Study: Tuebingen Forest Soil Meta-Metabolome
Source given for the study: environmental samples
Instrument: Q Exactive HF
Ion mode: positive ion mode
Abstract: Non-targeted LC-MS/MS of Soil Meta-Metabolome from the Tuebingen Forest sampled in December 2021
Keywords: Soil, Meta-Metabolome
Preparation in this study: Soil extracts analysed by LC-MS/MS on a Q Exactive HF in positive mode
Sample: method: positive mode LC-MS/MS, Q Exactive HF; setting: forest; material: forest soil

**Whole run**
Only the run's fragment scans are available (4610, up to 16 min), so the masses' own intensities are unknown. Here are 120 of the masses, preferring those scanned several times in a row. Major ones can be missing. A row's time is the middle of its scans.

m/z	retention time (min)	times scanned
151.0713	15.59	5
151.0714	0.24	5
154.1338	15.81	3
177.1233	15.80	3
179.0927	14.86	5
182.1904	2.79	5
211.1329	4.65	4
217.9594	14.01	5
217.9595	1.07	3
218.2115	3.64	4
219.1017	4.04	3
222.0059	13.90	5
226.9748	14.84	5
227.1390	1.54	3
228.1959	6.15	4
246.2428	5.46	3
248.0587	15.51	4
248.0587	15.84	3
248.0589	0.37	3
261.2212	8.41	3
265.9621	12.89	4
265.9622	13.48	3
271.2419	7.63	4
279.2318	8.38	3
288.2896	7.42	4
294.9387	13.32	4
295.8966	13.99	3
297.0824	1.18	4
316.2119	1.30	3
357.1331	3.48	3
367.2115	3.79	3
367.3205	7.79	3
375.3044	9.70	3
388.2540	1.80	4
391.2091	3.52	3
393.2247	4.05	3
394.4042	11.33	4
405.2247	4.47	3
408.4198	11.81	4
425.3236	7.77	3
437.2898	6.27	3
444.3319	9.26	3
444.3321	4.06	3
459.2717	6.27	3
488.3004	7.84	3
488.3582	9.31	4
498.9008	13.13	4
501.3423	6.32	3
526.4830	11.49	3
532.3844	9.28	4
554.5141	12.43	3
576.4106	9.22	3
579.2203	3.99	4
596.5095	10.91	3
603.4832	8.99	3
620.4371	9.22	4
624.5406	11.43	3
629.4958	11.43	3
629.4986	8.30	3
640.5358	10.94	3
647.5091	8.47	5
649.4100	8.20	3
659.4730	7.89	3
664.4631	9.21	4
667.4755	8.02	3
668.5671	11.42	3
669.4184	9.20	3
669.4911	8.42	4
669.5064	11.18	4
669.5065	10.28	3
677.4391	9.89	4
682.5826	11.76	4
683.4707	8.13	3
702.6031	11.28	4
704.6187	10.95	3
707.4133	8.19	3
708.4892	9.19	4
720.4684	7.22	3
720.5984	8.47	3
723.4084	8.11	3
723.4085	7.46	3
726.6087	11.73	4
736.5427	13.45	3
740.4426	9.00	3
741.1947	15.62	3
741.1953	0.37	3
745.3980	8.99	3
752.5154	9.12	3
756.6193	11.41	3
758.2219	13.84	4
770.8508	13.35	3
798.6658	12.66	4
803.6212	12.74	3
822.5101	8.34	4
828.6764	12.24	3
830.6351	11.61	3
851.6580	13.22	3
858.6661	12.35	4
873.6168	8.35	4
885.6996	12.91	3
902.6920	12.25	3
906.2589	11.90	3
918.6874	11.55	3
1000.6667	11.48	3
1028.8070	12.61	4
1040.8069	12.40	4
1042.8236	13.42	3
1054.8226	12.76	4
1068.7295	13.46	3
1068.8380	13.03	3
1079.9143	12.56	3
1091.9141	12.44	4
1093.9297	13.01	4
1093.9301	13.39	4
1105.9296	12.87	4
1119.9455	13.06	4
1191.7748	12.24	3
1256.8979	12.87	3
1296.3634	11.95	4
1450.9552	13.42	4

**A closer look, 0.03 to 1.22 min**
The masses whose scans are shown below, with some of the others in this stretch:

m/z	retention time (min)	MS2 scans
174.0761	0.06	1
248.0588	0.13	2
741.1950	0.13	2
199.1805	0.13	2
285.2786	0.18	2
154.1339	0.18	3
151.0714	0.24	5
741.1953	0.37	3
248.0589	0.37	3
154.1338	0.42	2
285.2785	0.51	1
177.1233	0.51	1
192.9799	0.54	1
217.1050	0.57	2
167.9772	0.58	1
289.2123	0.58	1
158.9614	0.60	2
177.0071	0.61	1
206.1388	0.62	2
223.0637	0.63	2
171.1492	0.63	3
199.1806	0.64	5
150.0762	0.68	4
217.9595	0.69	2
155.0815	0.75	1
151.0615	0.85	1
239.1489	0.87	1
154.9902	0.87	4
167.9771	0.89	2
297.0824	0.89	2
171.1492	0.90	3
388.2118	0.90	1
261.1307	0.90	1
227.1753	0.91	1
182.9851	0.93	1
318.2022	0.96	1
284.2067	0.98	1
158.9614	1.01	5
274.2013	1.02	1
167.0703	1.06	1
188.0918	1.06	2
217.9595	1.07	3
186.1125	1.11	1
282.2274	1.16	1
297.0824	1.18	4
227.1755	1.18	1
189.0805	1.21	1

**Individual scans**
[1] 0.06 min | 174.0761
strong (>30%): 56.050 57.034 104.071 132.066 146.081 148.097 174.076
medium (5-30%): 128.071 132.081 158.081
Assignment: Ion formula C7H12NO4+; adduct and structure open. (p = 0.98)

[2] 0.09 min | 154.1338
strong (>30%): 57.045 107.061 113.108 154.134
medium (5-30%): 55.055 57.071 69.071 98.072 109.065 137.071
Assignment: Peaks explained: 113.108 C6H13N2+, 98.072 C4H8N3+, 69.071 C5H9+, 57.071 C4H9+, 57.045 C2H5N2+, 55.055 C4H7+. Ion formula C8H16N3+; adduct and structure open. (p = 0.97)

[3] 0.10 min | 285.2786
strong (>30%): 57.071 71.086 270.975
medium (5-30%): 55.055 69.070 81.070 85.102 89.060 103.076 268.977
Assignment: Fragment formulas: 71.086 C5H11+, 57.071 C4H9+. C18H37O2+; most likely C18H36O2 as [M+H]+. No structure assigned. (p = 0.97)

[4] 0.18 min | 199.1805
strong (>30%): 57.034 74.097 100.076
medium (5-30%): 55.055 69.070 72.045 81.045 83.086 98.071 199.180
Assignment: C11H23N2O+; most likely C11H22N2O as [M+H]+. No structure assigned. (p = 0.93).
Ranked candidates for C11H22N2O [M+H]+:
3-cyclohexyl-1,1-diethylurea, CCN(CC)C(=O)NC1CCCCC1 0.19
something else 0.81

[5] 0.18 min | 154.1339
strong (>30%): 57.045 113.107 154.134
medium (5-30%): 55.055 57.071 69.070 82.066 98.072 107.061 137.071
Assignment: Ion formula C8H16N3+; adduct and structure open. (p = 0.90)

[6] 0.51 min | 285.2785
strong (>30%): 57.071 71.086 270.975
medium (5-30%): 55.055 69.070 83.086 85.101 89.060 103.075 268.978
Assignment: Assigned product ions: 71.086 C5H11+, 57.071 C4H9+. C18H37O2+; most likely C18H36O2 as [M+H]+. No structure assigned. (p = 0.97)

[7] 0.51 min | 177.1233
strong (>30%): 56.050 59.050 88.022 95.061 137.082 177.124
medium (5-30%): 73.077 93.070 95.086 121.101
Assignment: Fragments with one fitting formula: 95.086 C7H11+, 73.077 C3H9N2+. No formula scored well. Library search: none.

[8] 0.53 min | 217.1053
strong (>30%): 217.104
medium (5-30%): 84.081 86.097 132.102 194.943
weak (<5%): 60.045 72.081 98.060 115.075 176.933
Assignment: Fragments with one fitting formula: 115.075 C6H11O2+, 98.060 C5H8NO+, 86.097 C5H12N+, 72.081 C4H10N+. No formula scored well. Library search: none.

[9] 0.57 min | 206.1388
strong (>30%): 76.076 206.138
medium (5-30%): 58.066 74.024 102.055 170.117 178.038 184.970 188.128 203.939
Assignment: Fragments: 188.128 C9H18NO3+, 102.055 C4H8NO2+, 76.076 C3H10NO+, 58.066 C3H8N+. C9H20NO4+; most likely C9H19NO4 as [M+H]+. No structure assigned. (p = 0.96).
Ranked candidates for C9H19NO4 [M+H]+:
Dexpanthenol, CC(C)(CO)C(O)C(=O)NCCCO 0.48
CC(O)CNC(=O)C(O)C(C)(C)CO (in silico) 0.04
4,4-dihydroxy-N-(3-hydroxypropyl)-3,3-dimethylbutanamide, CC(C)(CC(=O)NCCCO)C(O)O 0.03
something else 0.45

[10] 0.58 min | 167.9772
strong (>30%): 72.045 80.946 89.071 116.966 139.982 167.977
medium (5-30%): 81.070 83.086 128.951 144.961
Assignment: Losses from the precursor: CO to 139.982. No formula scored well. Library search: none.

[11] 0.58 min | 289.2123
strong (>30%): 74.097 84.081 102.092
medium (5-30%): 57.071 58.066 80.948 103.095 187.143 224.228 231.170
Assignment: C14H29N2O4+; most likely C14H28N2O4 as [M+H]+. No structure assigned. (p = 0.81)

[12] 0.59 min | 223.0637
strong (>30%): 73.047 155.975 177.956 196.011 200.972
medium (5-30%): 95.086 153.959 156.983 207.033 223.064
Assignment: Fragments with one fitting formula: 95.086 C7H11+. No formula scored well. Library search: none.

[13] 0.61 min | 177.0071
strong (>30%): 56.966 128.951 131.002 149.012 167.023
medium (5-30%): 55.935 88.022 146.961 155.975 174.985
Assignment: Losses from the precursor: CO to 149.012, CH2O2 to 131.002. No formula scored well. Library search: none.

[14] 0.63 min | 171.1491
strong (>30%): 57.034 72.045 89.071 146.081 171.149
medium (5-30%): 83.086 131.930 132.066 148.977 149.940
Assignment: C9H19N2O+; most likely C9H18N2O as [M+H]+. No structure assigned. (p = 0.80)

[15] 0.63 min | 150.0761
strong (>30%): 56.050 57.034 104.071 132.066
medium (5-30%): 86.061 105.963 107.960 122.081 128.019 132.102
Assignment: C5H12NO4+; most likely C5H11NO4 as [M+H]+. No structure assigned. (p = 0.91)

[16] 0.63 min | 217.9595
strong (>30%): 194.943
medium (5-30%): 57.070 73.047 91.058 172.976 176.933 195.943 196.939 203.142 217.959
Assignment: No formula scored well. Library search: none.

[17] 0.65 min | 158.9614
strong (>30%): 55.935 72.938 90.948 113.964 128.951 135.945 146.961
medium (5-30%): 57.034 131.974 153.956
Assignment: Likely salt cluster ion. (p = 0.80)

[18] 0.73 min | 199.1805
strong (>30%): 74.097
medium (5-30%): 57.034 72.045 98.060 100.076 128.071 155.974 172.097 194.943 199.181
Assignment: Assigned ions: 100.076 C5H10NO+, 98.060 C5H8NO+, 74.097 C4H12N+, 72.045 C3H6NO+, 57.034 C3H5O+. C11H23N2O+; most likely C11H22N2O as [M+H]+. No structure assigned. (p = 0.90). Likely class: Organic carbonic acids and derivatives.
Ranked candidates for C11H22N2O [M+H]+:
3-cyclohexyl-1,1-diethylurea, CCN(CC)C(=O)NC1CCCCC1 0.45
something else 0.55

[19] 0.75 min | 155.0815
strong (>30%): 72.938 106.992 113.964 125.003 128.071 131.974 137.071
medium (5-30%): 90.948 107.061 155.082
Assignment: Losses from the precursor: H2O to 137.071, HCN to 128.071. Fragment formulas: 137.071 C7H9N2O+, 128.071 C6H10NO2+, 107.061 C6H7N2+. C7H11N2O2+; most likely C7H10N2O2 as [M+H]+. No structure assigned. Some main peaks are unassigned, so the spectrum may be mixed.

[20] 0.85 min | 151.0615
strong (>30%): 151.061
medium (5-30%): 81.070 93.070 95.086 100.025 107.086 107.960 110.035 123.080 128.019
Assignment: Ion formula probably C6H7N4O+.

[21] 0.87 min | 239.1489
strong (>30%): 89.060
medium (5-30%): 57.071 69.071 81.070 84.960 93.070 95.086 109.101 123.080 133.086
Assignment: Assigned product ions: 89.060 C4H9O2+, 81.070 C6H9+. C10H23O6+; most likely C10H22O6 as [M+H]+. No structure assigned. (p = 0.98).
Ranked candidates for C10H22O6 [M+H]+:
pentaethylene glycol, OCCOCCOCCOCCOCCO 0.20
something else 0.80

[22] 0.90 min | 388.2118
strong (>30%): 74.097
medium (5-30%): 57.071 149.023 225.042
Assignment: Peaks explained: 149.023 C8H5O3+, 57.071 C4H9+. Ion formula probably C22H30NO5+. (p = 0.58)

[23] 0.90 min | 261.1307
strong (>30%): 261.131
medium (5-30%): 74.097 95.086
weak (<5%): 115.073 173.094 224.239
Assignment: Comes out with scan 21, and the two masses fit one molecule, C10H22O6, as [M+H]+ there and [M+Na]+ here. So this ion is probably C10H22NaO6+.

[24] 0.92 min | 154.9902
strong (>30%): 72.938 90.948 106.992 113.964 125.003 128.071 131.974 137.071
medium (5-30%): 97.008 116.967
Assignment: Likely iron adduct ion: FeC4H7N2O+. (p = 0.90)

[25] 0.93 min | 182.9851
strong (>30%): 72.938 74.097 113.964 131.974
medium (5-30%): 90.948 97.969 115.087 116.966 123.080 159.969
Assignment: Likely iron adduct ion: FeC5H7N2O2+. This scan alone may not settle the call. (p = 0.92)

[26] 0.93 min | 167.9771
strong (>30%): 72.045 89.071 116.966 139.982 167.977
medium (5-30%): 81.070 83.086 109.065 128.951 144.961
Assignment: Losses from the precursor: CO to 139.982. No formula scored well. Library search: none.

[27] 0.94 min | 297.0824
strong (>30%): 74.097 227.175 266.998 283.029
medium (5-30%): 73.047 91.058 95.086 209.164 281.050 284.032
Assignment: Fragments with one fitting formula: 95.086 C7H11+, 74.097 C4H12N+. No formula scored well. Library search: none.

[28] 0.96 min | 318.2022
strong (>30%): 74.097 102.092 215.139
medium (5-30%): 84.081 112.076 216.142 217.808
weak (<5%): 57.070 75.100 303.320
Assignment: Ion formula probably C14H28N3O5+. This spectrum alone may not be enough to confirm it. (p = 0.54).
Ranked candidates for C14H27N3O5 [M+H]+:
Val-Thr-Val, CC(C)C(N)C(=O)NC(C(=O)NC(C(=O)O)C(C)C)C(C)O 0.22
something else 0.78

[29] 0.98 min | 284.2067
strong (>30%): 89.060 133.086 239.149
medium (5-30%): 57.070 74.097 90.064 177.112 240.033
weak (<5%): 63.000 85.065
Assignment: Ion formula C12H30NO6+; adduct and structure open. (p = 0.98) Likely class: Organooxygen compounds.

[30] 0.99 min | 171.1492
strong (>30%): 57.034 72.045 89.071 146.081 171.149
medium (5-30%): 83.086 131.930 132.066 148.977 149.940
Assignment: C9H19N2O+; most likely C9H18N2O as [M+H]+. No structure assigned. (p = 0.80)

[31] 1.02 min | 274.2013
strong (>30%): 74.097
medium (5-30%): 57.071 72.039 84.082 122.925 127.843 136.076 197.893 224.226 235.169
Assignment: Ion formula C14H28NO4+; adduct and structure open. (p = 0.94).
Ranked candidates:
CCCCN(C(=O)OC(C)(C)C)C(=O)OC(C)(C)C as [M+H]+ 0.11
CC1CC(C)(C)CC2(C(=O)OC(C)(C)C)OOC12 as [M+NH4]+ 0.05
something else 0.84

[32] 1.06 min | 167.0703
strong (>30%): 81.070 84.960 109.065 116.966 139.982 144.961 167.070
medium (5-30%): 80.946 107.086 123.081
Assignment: Losses from the precursor: CO2 to 123.081, C3H2O3 to 81.070. Fragments with one fitting formula: 123.081 C8H11O+, 109.065 C7H9O+, 107.086 C8H11+. No formula scored well. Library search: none.

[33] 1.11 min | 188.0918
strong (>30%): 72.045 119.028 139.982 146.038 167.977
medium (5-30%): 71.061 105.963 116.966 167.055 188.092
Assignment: Ion formula probably C8H14NO4+. Some main peaks are unassigned, so the spectrum may be mixed.

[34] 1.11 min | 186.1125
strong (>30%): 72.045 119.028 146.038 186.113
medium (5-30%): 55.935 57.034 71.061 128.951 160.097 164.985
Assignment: C9H16NO3+; most likely C9H15NO3 as [M+H]+. No structure assigned. Some main peaks are unassigned, so the spectrum may be mixed.

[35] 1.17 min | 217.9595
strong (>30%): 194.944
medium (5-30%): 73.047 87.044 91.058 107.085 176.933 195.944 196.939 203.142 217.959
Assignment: Likely inorganic or metal-containing ion. This scan alone may not settle the call. (p = 0.78)

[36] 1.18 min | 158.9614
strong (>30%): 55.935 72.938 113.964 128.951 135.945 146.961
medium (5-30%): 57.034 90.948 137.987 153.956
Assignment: Likely salt cluster ion. (p = 0.80)

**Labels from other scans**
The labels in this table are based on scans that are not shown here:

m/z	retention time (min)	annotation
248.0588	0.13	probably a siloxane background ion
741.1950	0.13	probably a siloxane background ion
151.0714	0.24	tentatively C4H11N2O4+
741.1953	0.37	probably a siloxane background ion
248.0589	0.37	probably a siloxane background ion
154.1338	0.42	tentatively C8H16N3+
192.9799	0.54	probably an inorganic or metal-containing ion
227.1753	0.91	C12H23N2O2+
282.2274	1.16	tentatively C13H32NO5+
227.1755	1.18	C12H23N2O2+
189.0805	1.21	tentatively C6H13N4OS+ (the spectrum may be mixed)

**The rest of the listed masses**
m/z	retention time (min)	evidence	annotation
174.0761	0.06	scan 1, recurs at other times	C7H12NO4+ (perhaps background, or a peak's tail)
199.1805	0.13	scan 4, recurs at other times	probably C11H22N2O [M+H]+ (perhaps background, or a peak's tail)
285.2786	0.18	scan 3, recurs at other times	probably C18H36O2 [M+H]+ (perhaps background, or a peak's tail)
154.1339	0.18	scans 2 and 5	C8H16N3+
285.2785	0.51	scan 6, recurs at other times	probably C18H36O2 [M+H]+ (perhaps background, or a peak's tail)
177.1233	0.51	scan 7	not assigned
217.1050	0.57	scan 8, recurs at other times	not assigned (perhaps background, or a peak's tail)
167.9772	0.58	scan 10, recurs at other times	not assigned (perhaps background, or a peak's tail)
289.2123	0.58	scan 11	probably C14H28N2O4 [M+H]+
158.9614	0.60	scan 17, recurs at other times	probably a salt cluster ion (perhaps background, or a peak's tail)
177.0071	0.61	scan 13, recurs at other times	not assigned (perhaps background, or a peak's tail)
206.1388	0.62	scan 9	probably C9H19NO4 [M+H]+
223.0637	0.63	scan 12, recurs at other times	not assigned (perhaps background, or a peak's tail)
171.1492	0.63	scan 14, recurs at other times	probably C9H18N2O [M+H]+ (perhaps background, or a peak's tail)
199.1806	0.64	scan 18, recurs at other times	probably C11H22N2O [M+H]+ (perhaps background, or a peak's tail)
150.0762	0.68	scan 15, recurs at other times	probably C5H11NO4 [M+H]+ (perhaps background, or a peak's tail)
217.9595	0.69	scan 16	not assigned
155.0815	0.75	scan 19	probably C7H10N2O2 [M+H]+ (the spectrum may be mixed)
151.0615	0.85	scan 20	tentatively C6H7N4O+
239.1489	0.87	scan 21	probably C10H22O6 [M+H]+
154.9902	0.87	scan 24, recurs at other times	probably an iron adduct ion (perhaps background, or a peak's tail)
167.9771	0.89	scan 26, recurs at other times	not assigned (perhaps background, or a peak's tail)
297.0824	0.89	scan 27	not assigned
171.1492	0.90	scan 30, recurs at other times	probably C9H18N2O [M+H]+ (perhaps background, or a peak's tail)
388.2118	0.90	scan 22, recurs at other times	tentatively C22H30NO5+ (perhaps background, or a peak's tail)
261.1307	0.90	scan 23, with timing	probably [M+Na]+ of the molecule that gives 239.1489 (C10H22O6)
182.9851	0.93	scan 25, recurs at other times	probably an iron adduct ion (perhaps background, or a peak's tail)
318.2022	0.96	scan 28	tentatively C14H28N3O5+
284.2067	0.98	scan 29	C12H30NO6+
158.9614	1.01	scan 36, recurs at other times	probably a salt cluster ion (perhaps background, or a peak's tail)
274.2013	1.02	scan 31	C14H28NO4+
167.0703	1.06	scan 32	not assigned
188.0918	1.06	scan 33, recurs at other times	tentatively C8H14NO4+ (the spectrum may be mixed) (perhaps background, or a peak's tail)
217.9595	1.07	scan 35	probably an inorganic or metal-containing ion
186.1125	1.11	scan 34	probably C9H15NO3 [M+H]+ (the spectrum may be mixed)
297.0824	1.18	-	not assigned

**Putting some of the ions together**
- At 0.87 min, 2 masses probably come from one molecule, C10H22O6: 239.1489 [M+H]+ and 261.1307 [M+Na]+.